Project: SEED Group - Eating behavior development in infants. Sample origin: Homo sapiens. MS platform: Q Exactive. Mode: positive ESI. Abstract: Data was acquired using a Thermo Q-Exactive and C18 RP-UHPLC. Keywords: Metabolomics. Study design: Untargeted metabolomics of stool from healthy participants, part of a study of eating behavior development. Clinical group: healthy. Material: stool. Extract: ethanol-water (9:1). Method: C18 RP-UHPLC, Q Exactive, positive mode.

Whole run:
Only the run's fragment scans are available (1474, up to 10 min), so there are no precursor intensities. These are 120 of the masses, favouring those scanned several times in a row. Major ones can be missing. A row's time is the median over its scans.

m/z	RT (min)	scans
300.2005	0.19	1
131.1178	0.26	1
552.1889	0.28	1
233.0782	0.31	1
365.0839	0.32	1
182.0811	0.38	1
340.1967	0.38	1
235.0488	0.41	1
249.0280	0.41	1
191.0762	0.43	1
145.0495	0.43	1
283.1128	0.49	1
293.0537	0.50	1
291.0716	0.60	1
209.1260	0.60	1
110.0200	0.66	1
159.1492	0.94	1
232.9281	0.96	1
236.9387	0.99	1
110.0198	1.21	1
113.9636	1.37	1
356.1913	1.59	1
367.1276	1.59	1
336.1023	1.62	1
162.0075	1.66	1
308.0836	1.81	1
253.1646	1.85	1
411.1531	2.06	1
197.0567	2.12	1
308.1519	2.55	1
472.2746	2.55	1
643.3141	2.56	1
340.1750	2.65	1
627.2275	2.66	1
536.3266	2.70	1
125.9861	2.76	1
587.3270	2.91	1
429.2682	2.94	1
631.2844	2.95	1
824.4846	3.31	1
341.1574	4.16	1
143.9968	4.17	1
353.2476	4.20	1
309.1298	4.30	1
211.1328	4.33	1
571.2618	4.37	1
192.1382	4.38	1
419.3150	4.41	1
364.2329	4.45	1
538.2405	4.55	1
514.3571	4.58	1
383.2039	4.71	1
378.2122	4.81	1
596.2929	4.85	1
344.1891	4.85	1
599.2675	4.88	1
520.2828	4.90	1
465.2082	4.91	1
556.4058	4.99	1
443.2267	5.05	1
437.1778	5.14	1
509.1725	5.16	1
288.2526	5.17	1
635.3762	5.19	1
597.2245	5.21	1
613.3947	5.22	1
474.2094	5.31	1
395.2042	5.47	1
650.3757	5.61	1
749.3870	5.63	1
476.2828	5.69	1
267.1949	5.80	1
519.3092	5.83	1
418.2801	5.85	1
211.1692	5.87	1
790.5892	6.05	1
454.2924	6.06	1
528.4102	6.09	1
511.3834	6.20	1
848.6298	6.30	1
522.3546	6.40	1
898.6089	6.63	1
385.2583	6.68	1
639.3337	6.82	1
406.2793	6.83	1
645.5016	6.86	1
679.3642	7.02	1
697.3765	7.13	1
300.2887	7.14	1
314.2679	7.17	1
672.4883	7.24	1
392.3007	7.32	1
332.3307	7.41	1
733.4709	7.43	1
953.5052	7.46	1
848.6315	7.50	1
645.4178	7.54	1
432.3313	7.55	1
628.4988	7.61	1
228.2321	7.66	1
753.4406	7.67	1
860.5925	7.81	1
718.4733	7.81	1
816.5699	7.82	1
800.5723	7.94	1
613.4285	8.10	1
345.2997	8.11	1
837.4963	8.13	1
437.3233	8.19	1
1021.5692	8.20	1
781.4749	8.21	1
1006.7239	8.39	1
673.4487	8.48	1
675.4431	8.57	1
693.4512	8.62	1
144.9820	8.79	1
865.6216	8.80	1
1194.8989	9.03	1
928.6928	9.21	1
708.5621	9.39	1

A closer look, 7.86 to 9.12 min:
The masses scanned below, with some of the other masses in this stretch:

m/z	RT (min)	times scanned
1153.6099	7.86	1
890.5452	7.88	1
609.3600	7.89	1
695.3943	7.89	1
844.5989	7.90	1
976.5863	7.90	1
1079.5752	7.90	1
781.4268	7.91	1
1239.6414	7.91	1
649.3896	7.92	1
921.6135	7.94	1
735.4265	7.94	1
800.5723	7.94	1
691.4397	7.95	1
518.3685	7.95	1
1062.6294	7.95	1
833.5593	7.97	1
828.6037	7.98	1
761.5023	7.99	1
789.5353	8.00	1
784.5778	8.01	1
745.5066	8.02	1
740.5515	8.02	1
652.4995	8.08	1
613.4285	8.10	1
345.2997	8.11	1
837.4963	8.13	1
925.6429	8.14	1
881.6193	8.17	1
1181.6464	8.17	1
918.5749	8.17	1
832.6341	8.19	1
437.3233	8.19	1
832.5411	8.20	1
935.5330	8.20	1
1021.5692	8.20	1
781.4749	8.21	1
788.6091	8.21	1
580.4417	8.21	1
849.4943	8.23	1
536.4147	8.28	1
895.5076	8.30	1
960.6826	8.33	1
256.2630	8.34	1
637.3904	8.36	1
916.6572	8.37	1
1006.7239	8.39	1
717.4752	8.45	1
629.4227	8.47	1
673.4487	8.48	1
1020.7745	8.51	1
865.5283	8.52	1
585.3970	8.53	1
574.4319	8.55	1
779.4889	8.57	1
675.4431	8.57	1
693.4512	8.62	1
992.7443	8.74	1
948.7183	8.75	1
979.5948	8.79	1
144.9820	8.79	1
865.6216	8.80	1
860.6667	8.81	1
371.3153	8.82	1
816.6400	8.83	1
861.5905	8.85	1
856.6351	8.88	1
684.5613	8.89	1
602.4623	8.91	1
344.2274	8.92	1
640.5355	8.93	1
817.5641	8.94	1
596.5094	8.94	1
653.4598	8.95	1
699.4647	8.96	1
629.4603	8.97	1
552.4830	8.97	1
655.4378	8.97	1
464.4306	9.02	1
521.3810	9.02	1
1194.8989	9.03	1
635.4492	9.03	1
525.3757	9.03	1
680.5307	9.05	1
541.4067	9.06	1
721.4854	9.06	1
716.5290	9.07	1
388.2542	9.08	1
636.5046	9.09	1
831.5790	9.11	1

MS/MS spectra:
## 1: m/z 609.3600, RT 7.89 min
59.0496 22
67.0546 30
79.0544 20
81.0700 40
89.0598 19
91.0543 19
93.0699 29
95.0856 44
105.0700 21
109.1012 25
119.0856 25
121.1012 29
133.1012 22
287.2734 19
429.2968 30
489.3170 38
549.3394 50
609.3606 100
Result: Ranked ion formulas (unconfirmed): C31H54NaO10+, score 0.30. Losses from the precursor: C2H4O2 to 549.3394, C6H12O6 to 429.2968. Small ions: 119.0856 C9H11+, 109.1012 C8H13+, 105.0700 C8H9+, 95.0856 C7H11+, 93.0699 C7H9+, 91.0543 C7H7+, 89.0598 C4H9O2+, 81.0700 C6H9+, 79.0544 C6H7+, 67.0546 C5H7+, 59.0496 C3H7O+.

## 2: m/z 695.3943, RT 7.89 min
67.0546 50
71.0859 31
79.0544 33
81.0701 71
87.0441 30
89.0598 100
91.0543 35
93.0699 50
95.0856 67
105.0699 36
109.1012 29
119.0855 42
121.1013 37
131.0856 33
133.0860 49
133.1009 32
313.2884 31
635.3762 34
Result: Ranked ion formulas (unconfirmed): C32H59N2O14+, score 0.08. Small ions: 131.0856 C10H11+, 119.0855 C9H11+, 109.1012 C8H13+, 105.0699 C8H9+, 95.0856 C7H11+, 93.0699 C7H9+, 91.0543 C7H7+, 89.0598 C4H9O2+, 87.0441 C4H7O2+, 81.0701 C6H9+, 79.0544 C6H7+, 71.0859 C5H11+, 67.0546 C5H7+.

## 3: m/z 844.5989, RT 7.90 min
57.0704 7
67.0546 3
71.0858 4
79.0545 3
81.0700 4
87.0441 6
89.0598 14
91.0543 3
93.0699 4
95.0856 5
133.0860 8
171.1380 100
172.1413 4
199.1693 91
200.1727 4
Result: [M+NH4]+ of C42H82O15; a weak lead is CCCCCCCCCC(=O)OCCOCCOCCOCCOCCOCCOCCOCCOCCOCCOCCOCCOC(=O)CCCCCCC or something close to it.
Ranked candidates for C42H82O15 [M+NH4]+:
- 31% CCCCCCCCCC(=O)OCCOCCOCCOCCOCCOCCOCCOCCOCCOCCOCCOCCOC(=O)CCCCCCC
- 15% CCCCCCCCCC(=O)OCCOCCOCCOCCOCCOCCOCCOCCOCCOCCOCCOCCOC(=O)C(CC)CCCC
- 6% CCCCCCCCCCCC(=O)OCCOCCOCCOCCOCCOCCOCCOCCOCCOCCOCCOCCOC(=O)CCCCC
- 48% none of these
Peaks:
- 199.1693 C12H23O2+
- 171.1380 C10H19O2+
- 95.0856 C7H11+
- 93.0699 C7H9+
- 89.0598 C4H9O2+
- 87.0441 C4H7O2+
- 81.0700 C6H9+
- 71.0858 C5H11+
- 57.0704 C4H9+

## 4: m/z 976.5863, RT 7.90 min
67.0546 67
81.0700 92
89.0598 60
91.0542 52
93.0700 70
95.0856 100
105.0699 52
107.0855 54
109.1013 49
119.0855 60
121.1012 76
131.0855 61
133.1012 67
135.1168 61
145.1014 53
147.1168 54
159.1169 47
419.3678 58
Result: Small ions: 159.1169 C12H15+, 147.1168 C11H15+, 145.1014 C11H13+, 135.1168 C10H15+, 131.0855 C10H11+, 119.0855 C9H11+, 109.1013 C8H13+, 107.0855 C8H11+, 105.0699 C8H9+, 95.0856 C7H11+, 93.0700 C7H9+, 91.0542 C7H7+, 89.0598 C4H9O2+, 81.0700 C6H9+, 67.0546 C5H7+.

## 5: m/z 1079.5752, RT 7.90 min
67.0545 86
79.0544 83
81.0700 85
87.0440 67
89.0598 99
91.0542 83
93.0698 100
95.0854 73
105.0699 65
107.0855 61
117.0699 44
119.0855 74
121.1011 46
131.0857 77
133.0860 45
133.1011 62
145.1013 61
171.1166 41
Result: Small ions: 171.1166 C13H15+, 145.1013 C11H13+, 131.0857 C10H11+, 119.0855 C9H11+, 117.0699 C9H9+, 107.0855 C8H11+, 105.0699 C8H9+, 95.0854 C7H11+, 93.0698 C7H9+, 91.0542 C7H7+, 89.0598 C4H9O2+, 87.0440 C4H7O2+, 81.0700 C6H9+, 79.0544 C6H7+, 67.0545 C5H7+.

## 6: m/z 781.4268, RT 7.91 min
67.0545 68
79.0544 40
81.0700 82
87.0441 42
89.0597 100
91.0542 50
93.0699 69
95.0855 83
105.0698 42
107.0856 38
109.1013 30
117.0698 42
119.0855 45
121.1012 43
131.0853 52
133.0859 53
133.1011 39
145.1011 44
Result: Small ions: 145.1011 C11H13+, 131.0853 C10H11+, 119.0855 C9H11+, 117.0698 C9H9+, 109.1013 C8H13+, 107.0856 C8H11+, 105.0698 C8H9+, 95.0855 C7H11+, 93.0699 C7H9+, 91.0542 C7H7+, 89.0597 C4H9O2+, 87.0441 C4H7O2+, 81.0700 C6H9+, 79.0544 C6H7+, 67.0545 C5H7+.

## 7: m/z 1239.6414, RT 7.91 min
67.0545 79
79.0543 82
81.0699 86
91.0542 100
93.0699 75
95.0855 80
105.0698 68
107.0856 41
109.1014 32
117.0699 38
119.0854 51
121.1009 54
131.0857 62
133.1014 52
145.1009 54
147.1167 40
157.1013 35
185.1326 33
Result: Small ions: 157.1013 C12H13+, 147.1167 C11H15+, 145.1009 C11H13+, 131.0857 C10H11+, 119.0854 C9H11+, 117.0699 C9H9+, 109.1014 C8H13+, 107.0856 C8H11+, 105.0698 C8H9+, 95.0855 C7H11+, 93.0699 C7H9+, 91.0542 C7H7+, 81.0699 C6H9+, 79.0543 C6H7+, 67.0545 C5H7+.

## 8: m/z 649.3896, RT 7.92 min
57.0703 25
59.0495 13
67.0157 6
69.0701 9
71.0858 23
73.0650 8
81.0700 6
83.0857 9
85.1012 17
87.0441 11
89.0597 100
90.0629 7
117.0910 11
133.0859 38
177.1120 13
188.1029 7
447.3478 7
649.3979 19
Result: Small ions: 117.0910 C6H13O2+, 89.0597 C4H9O2+, 87.0441 C4H7O2+, 85.1012 C6H13+, 83.0857 C6H11+, 81.0700 C6H9+, 73.0650 C4H9O+, 71.0858 C5H11+, 69.0701 C5H9+, 59.0495 C3H7O+, 57.0703 C4H9+.

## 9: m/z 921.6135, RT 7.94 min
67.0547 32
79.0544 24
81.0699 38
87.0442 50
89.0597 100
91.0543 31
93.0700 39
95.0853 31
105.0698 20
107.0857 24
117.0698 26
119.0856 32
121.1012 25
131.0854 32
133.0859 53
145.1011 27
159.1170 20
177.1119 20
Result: [M+Na]+ of C46H90O16; a weak lead is CCCCCCCCC=CCCCCCCCC(=O)OCCOCCOCCOCCOCCOCCOCCOCCOCCOCCOCCOCCOCCOCCO or something close to it. This ion alone may not settle the call.
Peaks:
- 177.1119 C8H17O4+
- 159.1170 C12H15+
- 145.1011 C11H13+
- 131.0854 C10H11+
- 119.0856 C9H11+
- 117.0698 C9H9+
- 107.0857 C8H11+
- 105.0698 C8H9+
- 95.0853 C7H11+
- 93.0700 C7H9+
- 91.0543 C7H7+
- 89.0597 C4H9O2+
- 87.0442 C4H7O2+
- 81.0699 C6H9+
- 79.0544 C6H7+
- 67.0547 C5H7+

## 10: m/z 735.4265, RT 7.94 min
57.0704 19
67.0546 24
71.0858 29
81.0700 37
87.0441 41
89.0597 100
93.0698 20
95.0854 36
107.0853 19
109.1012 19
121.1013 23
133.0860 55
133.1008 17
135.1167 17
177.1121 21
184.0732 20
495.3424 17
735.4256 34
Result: Ranked ion formulas (unconfirmed): C35H63N2O14+, score 0.14. Small ions: 135.1167 C10H15+, 109.1012 C8H13+, 107.0853 C8H11+, 95.0854 C7H11+, 93.0698 C7H9+, 89.0597 C4H9O2+, 87.0441 C4H7O2+, 81.0700 C6H9+, 71.0858 C5H11+, 67.0546 C5H7+, 57.0704 C4H9+.

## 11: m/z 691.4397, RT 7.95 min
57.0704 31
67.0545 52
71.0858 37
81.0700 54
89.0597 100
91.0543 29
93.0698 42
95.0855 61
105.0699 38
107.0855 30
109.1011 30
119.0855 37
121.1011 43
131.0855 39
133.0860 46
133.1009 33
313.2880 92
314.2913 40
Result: Ranked ion formulas (unconfirmed): C39H63O10+, score 0.36. Small ions: 131.0855 C10H11+, 119.0855 C9H11+, 109.1011 C8H13+, 107.0855 C8H11+, 105.0699 C8H9+, 95.0855 C7H11+, 93.0698 C7H9+, 91.0543 C7H7+, 89.0597 C4H9O2+, 81.0700 C6H9+, 71.0858 C5H11+, 67.0545 C5H7+, 57.0704 C4H9+.

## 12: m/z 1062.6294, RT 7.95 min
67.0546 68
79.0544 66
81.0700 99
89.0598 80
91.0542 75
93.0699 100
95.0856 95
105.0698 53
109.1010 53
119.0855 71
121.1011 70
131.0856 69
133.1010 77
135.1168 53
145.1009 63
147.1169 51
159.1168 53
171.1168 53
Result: Small ions: 171.1168 C13H15+, 159.1168 C12H15+, 147.1169 C11H15+, 145.1009 C11H13+, 135.1168 C10H15+, 131.0856 C10H11+, 119.0855 C9H11+, 109.1010 C8H13+, 105.0698 C8H9+, 95.0856 C7H11+, 93.0699 C7H9+, 91.0542 C7H7+, 89.0598 C4H9O2+, 81.0700 C6H9+, 79.0544 C6H7+, 67.0546 C5H7+.

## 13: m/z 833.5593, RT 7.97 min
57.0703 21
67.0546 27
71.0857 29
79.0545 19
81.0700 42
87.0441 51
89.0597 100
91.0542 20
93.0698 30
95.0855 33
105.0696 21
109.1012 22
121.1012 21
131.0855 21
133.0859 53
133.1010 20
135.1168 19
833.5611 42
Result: Ion formula probably C42H82NaO14+. This ion alone may not settle the call.
Peaks:
- 833.5611 C42H82NaO14+ (precursor)
- 135.1168 C10H15+
- 131.0855 C10H11+
- 109.1012 C8H13+
- 105.0696 C8H9+
- 95.0855 C7H11+
- 93.0698 C7H9+
- 91.0542 C7H7+
- 89.0597 C4H9O2+
- 87.0441 C4H7O2+
- 81.0700 C6H9+
- 79.0545 C6H7+
- 71.0857 C5H11+
- 67.0546 C5H7+
- 57.0703 C4H9+

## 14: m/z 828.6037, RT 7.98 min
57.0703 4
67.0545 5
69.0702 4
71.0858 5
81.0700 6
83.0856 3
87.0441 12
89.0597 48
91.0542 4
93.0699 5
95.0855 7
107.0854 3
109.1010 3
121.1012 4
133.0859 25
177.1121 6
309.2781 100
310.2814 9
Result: [M+NH4]+ of C42H82O14; a weak lead is CCCCCCCCC=CCCCCCCCC(=O)OCCOCCOCCOCCOCCOCCOCCOCCOCCOCCOCCOCCO or something close to it.
Peaks:
- 309.2781 C20H37O2+
- 177.1121 C8H17O4+
- 95.0855 C7H11+
- 93.0699 C7H9+
- 89.0597 C4H9O2+
- 87.0441 C4H7O2+
- 81.0700 C6H9+
- 71.0858 C5H11+
- 67.0545 C5H7+

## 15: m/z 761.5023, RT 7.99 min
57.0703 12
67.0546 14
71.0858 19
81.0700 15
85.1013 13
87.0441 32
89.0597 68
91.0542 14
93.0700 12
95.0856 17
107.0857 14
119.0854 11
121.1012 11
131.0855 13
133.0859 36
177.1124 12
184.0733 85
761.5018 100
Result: Small ions: 131.0855 C10H11+, 119.0854 C9H11+, 107.0857 C8H11+, 95.0856 C7H11+, 93.0700 C7H9+, 91.0542 C7H7+, 89.0597 C4H9O2+, 87.0441 C4H7O2+, 85.1013 C6H13+, 81.0700 C6H9+, 71.0858 C5H11+, 67.0546 C5H7+, 57.0703 C4H9+.

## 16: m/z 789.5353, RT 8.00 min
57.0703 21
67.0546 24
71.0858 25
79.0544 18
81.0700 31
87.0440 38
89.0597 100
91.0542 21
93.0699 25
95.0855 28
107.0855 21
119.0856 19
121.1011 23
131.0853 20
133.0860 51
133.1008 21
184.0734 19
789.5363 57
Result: C40H78NaO13+; most likely C40H78O13 as [M+Na]+. No structure assigned. This ion alone may not settle the call.
Peaks:
- 789.5363 C40H78NaO13+ (precursor)
- 131.0853 C10H11+
- 119.0856 C9H11+
- 107.0855 C8H11+
- 95.0855 C7H11+
- 93.0699 C7H9+
- 91.0542 C7H7+
- 89.0597 C4H9O2+
- 87.0440 C4H7O2+
- 81.0700 C6H9+
- 79.0544 C6H7+
- 71.0858 C5H11+
- 67.0546 C5H7+
- 57.0703 C4H9+

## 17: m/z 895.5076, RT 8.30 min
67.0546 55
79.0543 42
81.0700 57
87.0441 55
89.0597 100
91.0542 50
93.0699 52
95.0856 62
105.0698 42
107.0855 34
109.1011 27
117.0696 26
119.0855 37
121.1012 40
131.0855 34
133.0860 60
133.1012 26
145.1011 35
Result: Small ions: 145.1011 C11H13+, 131.0855 C10H11+, 119.0855 C9H11+, 117.0696 C9H9+, 109.1011 C8H13+, 107.0855 C8H11+, 105.0698 C8H9+, 95.0856 C7H11+, 93.0699 C7H9+, 91.0542 C7H7+, 89.0597 C4H9O2+, 87.0441 C4H7O2+, 81.0700 C6H9+, 79.0543 C6H7+, 67.0546 C5H7+.

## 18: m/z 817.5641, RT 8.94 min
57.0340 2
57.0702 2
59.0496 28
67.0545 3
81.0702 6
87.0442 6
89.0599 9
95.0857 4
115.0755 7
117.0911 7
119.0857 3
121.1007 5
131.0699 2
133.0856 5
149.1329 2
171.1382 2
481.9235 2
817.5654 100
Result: [M+Na]+ of C42H82O13; a weak lead is CCCCCCCCCCCC(=O)OCCOCCOCCOCCOCCOCCOCCOCCOCCOCCOC(=O)CCCCCCCCC or something close to it. This scan alone may not settle the call.
Peaks:
- 817.5654 C42H82NaO13+ (precursor)
- 171.1382 C10H19O2+
- 149.1329 C11H17+
- 131.0699 C6H11O3+
- 119.0857 C9H11+
- 117.0911 C6H13O2+
- 115.0755 C6H11O2+
- 95.0857 C7H11+
- 89.0599 C4H9O2+
- 87.0442 C4H7O2+
- 81.0702 C6H9+
- 67.0545 C5H7+
- 59.0496 C3H7O+
- 57.0702 C4H9+
- 57.0340 C3H5O+

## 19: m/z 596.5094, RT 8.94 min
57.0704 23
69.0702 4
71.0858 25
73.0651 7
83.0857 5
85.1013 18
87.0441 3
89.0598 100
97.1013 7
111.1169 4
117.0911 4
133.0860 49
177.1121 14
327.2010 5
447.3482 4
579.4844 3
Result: [M+NH4]+ of C32H66O8; a weak lead is CCCCCCCCCCCCCCCCCCOCCOCCOCCOCCOCCOCCOCCO or something close to it.
Peaks:
- 327.2010 C14H31O8+
- 117.0911 C6H13O2+
- 111.1169 C8H15+
- 97.1013 C7H13+
- 85.1013 C6H13+
- 83.0857 C6H11+
- 73.0651 C4H9O+
- 71.0858 C5H11+
- 57.0704 C4H9+

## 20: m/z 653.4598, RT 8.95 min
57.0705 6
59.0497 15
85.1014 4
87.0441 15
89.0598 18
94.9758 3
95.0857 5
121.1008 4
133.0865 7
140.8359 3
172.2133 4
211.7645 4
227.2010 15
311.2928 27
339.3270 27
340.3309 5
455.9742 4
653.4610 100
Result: Small ions: 95.0857 C7H11+, 89.0598 C4H9O2+, 87.0441 C4H7O2+, 85.1014 C6H13+, 59.0497 C3H7O+, 57.0705 C4H9+.

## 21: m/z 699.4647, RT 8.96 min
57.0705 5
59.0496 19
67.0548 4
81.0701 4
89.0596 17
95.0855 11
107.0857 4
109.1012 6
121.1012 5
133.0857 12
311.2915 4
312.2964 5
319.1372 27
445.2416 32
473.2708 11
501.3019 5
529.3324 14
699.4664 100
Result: Small ions: 109.1012 C8H13+, 107.0857 C8H11+, 95.0855 C7H11+, 89.0596 C4H9O2+, 81.0701 C6H9+, 67.0548 C5H7+, 59.0496 C3H7O+, 57.0705 C4H9+.

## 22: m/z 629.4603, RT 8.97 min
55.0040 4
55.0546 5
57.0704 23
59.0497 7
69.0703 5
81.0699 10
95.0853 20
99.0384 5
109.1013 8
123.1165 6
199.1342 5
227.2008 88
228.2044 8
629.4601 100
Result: [M+Na]+ of C33H66O9; a weak lead is CCCCCCCCCCCC(=O)OCCOCCOCCOCCOCCOCCOCCOCCCCCCC or something close to it.
Peaks:
- 629.4601 C33H66NaO9+ (precursor)
- 227.2008 C14H27O2+
- 123.1165 C9H15+
- 109.1013 C8H13+
- 95.0853 C7H11+
- 81.0699 C6H9+
- 69.0703 C5H9+
- 59.0497 C3H7O+
- 57.0704 C4H9+
- 55.0546 C4H7+

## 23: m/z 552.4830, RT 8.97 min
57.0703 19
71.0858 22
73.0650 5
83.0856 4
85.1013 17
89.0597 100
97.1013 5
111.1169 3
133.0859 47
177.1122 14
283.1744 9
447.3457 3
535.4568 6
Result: [M+NH4]+ of C30H62O7; a weak lead is CCCCCCCCCCCCCCCCCCOCCOCCOCCOCCOCCOCCO or something close to it.
Peaks:
- 535.4568 C30H63O7+ (NH3 lost)
- 283.1744 C12H27O7+
- 97.1013 C7H13+
- 85.1013 C6H13+
- 83.0856 C6H11+
- 73.0650 C4H9O+
- 71.0858 C5H11+
- 57.0703 C4H9+

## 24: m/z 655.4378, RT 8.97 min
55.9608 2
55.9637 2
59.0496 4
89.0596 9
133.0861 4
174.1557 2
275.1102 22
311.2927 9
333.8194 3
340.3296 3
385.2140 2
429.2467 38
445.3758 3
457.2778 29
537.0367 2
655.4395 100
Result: Small ions: 89.0596 C4H9O2+, 59.0496 C3H7O+.

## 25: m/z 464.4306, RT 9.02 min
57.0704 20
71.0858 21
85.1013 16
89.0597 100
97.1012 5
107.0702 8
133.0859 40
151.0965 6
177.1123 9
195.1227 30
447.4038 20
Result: [M+NH4]+ of C26H54O5; a weak lead is 2-[2-[2-(2-octadecoxyethoxy)ethoxy]ethoxy]ethanol, CCCCCCCCCCCCCCCCCCOCCOCCOCCOCCO or something close to it.
Peaks:
- 447.4038 C26H55O5+ (NH3 lost)
- 195.1227 C8H19O5+
- 151.0965 C6H15O4+
- 107.0702 C4H11O3+
- 97.1012 C7H13+
- 85.1013 C6H13+
- 71.0858 C5H11+
- 57.0704 C4H9+

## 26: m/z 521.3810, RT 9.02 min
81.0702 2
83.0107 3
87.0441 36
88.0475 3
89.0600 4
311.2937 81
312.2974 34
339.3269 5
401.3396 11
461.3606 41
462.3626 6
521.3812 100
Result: C29H54NaO6+; most likely C29H54O6 as [M+Na]+. No structure assigned.
Peaks:
- 521.3812 C29H54NaO6+ (precursor)
- 461.3606 C27H50NaO4+ (C2H4O2 lost)
- 401.3396 C25H46NaO2+ (C4H8O4 lost)
- 339.3269 C22H43O2+ (C7H11NaO4 lost)
- 311.2937 C20H39O2+
- 87.0441 C4H7O2+

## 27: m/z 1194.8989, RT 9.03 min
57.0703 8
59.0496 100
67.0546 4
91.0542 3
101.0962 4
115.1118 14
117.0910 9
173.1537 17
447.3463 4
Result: Small ions: 173.1537 C10H21O2+, 117.0910 C6H13O2+, 115.1118 C7H15O+, 59.0496 C3H7O+, 57.0703 C4H9+.

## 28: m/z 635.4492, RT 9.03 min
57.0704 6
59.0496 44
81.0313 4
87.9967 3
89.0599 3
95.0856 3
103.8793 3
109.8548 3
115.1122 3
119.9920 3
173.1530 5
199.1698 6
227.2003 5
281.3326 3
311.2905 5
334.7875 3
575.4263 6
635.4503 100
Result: Ranked ion formulas (unconfirmed): C35H64NaO8+, score 0.55. The first would be C35H64O8 as [M+Na]+. If C35H64NaO8+: peaks explained: 575.4263 C33H60NaO6+, 227.2003 C14H27O2+, 199.1698 C12H23O2+, 173.1530 C10H21O2+, 115.1122 C7H15O+, 95.0856 C7H11+, 81.0313 C3H6NaO+, 59.0496 C3H7O+, 57.0704 C4H9+.

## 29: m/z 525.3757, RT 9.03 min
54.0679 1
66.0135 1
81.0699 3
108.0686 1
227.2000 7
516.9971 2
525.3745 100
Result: [M+Na]+ of C28H54O7; a weak lead is CCCCCCCCCCCC(=O)OCCOCCOCCOCCOC(=O)CCCCCCC or something close to it. This ion alone may not settle the call.
Peaks:
- 525.3745 C28H54NaO7+ (precursor)
- 227.2000 C14H27O2+
- 81.0699 C6H9+

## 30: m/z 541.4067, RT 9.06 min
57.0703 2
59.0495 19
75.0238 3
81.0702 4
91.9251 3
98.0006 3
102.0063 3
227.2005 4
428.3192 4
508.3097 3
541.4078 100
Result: Small ions: 81.0702 C6H9+, 59.0495 C3H7O+, 57.0703 C4H9+.

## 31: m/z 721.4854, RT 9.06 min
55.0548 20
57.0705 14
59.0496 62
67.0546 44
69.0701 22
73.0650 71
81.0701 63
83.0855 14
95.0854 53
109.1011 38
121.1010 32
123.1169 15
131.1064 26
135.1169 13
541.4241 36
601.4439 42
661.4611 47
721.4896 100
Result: C39H70NaO10+; most likely C39H70O10 as [M+Na]+. No structure assigned.
Peaks:
- 721.4896 C39H70NaO10+ (precursor)
- 541.4241 C33H58NaO4+ (C6H12O6 lost)
- 135.1169 C10H15+
- 131.1064 C7H15O2+
- 123.1169 C9H15+
- 109.1011 C8H13+
- 95.0854 C7H11+
- 83.0855 C6H11+
- 81.0701 C6H9+
- 73.0650 C4H9O+
- 69.0701 C5H9+
- 67.0546 C5H7+
- 59.0496 C3H7O+
- 57.0705 C4H9+
- 55.0548 C4H7+

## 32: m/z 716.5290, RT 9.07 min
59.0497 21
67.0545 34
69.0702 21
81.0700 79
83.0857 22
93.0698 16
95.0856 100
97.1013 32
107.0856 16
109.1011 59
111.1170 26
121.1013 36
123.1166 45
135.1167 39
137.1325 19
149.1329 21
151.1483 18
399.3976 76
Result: Appears at about the same time as scan 31, and the two masses fit one molecule, C39H70O10, as [M+Na]+ there and [M+NH4]+ here. That would make the ion C39H74NO10+.
Peaks:
- 399.3976 C29H51+
- 151.1483 C11H19+
- 149.1329 C11H17+
- 137.1325 C10H17+
- 135.1167 C10H15+
- 123.1166 C9H15+
- 111.1170 C8H15+
- 109.1011 C8H13+
- 107.0856 C8H11+
- 97.1013 C7H13+
- 95.0856 C7H11+
- 93.0698 C7H9+
- 83.0857 C6H11+
- 81.0700 C6H9+
- 69.0702 C5H9+
- 67.0545 C5H7+
- 59.0497 C3H7O+

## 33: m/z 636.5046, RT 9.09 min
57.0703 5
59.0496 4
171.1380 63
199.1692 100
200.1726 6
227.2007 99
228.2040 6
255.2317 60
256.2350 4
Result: [M+NH4]+ of C34H66O9; probably CCCCCCCCCCCC(=O)OCCOCCOCCOCCOCCOCCOC(=O)CCCCCCCCC or a near isomer.
Peaks:
- 255.2317 C16H31O2+
- 227.2007 C14H27O2+
- 199.1692 C12H23O2+
- 171.1380 C10H19O2+
- 57.0703 C4H9+

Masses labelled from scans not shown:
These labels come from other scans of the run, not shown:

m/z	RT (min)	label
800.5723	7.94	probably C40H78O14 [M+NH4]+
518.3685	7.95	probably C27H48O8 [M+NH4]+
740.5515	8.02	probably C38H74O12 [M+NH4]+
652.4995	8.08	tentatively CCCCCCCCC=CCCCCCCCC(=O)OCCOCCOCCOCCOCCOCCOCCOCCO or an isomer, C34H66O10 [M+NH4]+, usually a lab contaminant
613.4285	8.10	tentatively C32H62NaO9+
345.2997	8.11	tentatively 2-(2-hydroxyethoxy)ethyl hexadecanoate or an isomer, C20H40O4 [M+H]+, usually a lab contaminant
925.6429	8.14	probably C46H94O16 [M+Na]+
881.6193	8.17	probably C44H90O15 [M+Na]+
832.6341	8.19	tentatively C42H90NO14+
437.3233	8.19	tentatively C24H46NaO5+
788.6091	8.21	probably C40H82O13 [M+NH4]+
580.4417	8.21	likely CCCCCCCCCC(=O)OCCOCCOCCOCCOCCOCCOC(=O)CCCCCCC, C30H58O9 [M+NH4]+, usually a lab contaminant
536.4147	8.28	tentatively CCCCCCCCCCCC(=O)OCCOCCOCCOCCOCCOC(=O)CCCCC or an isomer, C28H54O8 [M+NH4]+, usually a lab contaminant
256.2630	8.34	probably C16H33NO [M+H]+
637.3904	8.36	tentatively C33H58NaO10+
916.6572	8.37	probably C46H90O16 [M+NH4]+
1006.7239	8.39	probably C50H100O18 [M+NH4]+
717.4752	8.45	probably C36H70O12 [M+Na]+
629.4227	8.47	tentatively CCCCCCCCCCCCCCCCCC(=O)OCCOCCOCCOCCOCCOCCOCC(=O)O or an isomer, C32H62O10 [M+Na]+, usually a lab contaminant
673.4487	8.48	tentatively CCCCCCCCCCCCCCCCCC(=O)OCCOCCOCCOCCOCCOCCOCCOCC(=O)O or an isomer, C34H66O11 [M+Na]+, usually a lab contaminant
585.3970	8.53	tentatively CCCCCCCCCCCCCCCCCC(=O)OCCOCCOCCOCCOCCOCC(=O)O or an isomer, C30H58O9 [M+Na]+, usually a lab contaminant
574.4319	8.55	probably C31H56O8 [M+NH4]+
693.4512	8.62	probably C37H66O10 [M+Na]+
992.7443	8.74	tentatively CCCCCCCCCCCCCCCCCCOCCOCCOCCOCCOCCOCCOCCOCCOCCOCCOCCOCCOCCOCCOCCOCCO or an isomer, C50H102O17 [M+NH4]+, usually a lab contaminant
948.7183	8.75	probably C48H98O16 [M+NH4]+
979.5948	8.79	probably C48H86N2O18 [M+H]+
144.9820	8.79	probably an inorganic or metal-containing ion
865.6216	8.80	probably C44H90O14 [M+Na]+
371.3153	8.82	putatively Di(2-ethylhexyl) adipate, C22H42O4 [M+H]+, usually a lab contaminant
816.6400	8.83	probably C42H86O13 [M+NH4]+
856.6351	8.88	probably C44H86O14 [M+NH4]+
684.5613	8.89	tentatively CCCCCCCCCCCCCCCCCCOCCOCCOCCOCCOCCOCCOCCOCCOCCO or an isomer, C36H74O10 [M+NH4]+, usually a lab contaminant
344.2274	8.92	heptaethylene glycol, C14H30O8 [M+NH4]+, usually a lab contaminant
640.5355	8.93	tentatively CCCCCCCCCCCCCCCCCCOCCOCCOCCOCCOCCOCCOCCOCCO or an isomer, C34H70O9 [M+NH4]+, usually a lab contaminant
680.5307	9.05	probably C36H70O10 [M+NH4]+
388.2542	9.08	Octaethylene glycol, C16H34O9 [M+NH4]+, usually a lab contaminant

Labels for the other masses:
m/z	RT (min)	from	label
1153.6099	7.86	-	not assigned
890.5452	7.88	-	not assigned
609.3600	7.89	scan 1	not assigned
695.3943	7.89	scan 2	not assigned
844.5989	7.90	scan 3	tentatively CCCCCCCCCC(=O)OCCOCCOCCOCCOCCOCCOCCOCCOCCOCCOCCOCCOC(=O)CCCCCCC or an isomer, C42H82O15 [M+NH4]+, usually a lab contaminant
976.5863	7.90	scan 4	not assigned
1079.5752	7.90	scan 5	not assigned
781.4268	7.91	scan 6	not assigned
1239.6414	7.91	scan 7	not assigned
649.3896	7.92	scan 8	not assigned
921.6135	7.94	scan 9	tentatively CCCCCCCCC=CCCCCCCCC(=O)OCCOCCOCCOCCOCCOCCOCCOCCOCCOCCOCCOCCOCCOCCO or an isomer, C46H90O16 [M+Na]+, usually a lab contaminant
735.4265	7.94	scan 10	not assigned
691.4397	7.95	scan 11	not assigned
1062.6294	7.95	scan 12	not assigned
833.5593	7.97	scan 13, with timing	probably [M+Na]+ of the molecule that gives 828.6037 (C42H82O14), usually a lab contaminant
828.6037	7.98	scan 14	tentatively CCCCCCCCC=CCCCCCCCC(=O)OCCOCCOCCOCCOCCOCCOCCOCCOCCOCCOCCOCCO or an isomer, C42H82O14 [M+NH4]+, usually a lab contaminant
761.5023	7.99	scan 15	not assigned
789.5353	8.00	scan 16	probably C40H78O13 [M+Na]+
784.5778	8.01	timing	probably [M+NH4]+ of the molecule that gives 789.5353 (C40H78O13)
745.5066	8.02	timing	probably [M+Na]+ of the molecule that gives 740.5515 (C38H74O12)
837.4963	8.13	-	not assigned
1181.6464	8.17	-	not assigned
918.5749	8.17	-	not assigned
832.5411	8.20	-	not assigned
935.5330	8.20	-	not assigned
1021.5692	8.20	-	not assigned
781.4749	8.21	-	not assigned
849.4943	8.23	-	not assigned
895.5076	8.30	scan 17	not assigned
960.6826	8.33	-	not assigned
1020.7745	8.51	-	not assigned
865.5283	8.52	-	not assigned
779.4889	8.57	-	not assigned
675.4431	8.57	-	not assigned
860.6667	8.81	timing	probably [M+NH4]+ of the molecule that gives 865.6216 (C44H90O14)
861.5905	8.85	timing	probably [M+Na]+ of the molecule that gives 856.6351 (C44H86O14)
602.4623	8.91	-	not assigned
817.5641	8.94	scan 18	tentatively CCCCCCCCCCCC(=O)OCCOCCOCCOCCOCCOCCOCCOCCOCCOCCOC(=O)CCCCCCCCC or an isomer, C42H82O13 [M+Na]+, usually a lab contaminant
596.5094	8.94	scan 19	tentatively CCCCCCCCCCCCCCCCCCOCCOCCOCCOCCOCCOCCOCCO or an isomer, C32H66O8 [M+NH4]+, usually a lab contaminant
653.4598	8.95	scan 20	not assigned
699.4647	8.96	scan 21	not assigned
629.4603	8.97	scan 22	tentatively CCCCCCCCCCCC(=O)OCCOCCOCCOCCOCCOCCOCCOCCCCCCC or an isomer, C33H66O9 [M+Na]+, usually a lab contaminant
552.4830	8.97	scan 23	tentatively CCCCCCCCCCCCCCCCCCOCCOCCOCCOCCOCCOCCO or an isomer, C30H62O7 [M+NH4]+, usually a lab contaminant
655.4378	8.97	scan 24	not assigned
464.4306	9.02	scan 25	tentatively 2-[2-[2-(2-octadecoxyethoxy)ethoxy]ethoxy]ethanol or an isomer, C26H54O5 [M+NH4]+, usually a lab contaminant
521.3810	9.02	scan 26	probably C29H54O6 [M+Na]+
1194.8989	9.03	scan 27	not assigned
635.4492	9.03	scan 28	not assigned
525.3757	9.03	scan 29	tentatively CCCCCCCCCCCC(=O)OCCOCCOCCOCCOC(=O)CCCCCCC or an isomer, C28H54O7 [M+Na]+, usually a lab contaminant
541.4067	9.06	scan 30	not assigned
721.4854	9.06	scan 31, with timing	probably [M+Na]+ of the molecule that gives 716.5290 (C39H70O10)
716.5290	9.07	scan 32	probably C39H70O10 [M+NH4]+
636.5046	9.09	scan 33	likely CCCCCCCCCCCC(=O)OCCOCCOCCOCCOCCOCCOC(=O)CCCCCCCCC or an isomer, C34H66O9 [M+NH4]+, usually a lab contaminant
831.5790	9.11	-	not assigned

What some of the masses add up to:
- At 7.98 min, 2 masses probably come from one molecule, tentatively CCCCCCCCC=CCCCCCCCC(=O)OCCOCCOCCOCCOCCOCCOCCOCCOCCOCCOCCOCCO or an isomer (C42H82O14), usually a lab contaminant: 828.6037 [M+NH4]+ and 833.5593 [M+Na]+.
- At 8.00 min, 2 masses probably come from one molecule, C40H78O13: 789.5353 [M+Na]+ and 784.5778 [M+NH4]+.
- At 8.02 min, 2 masses probably come from one molecule, C38H74O12: 740.5515 [M+NH4]+ and 745.5066 [M+Na]+.
- At 8.80 min, 2 masses probably come from one molecule, C44H90O14: 865.6216 [M+Na]+ and 860.6667 [M+NH4]+.
- At 8.88 min, 2 masses probably come from one molecule, C44H86O14: 856.6351 [M+NH4]+ and 861.5905 [M+Na]+.
- At 9.07 min, 2 masses probably come from one molecule, C39H70O10: 716.5290 [M+NH4]+ and 721.4854 [M+Na]+.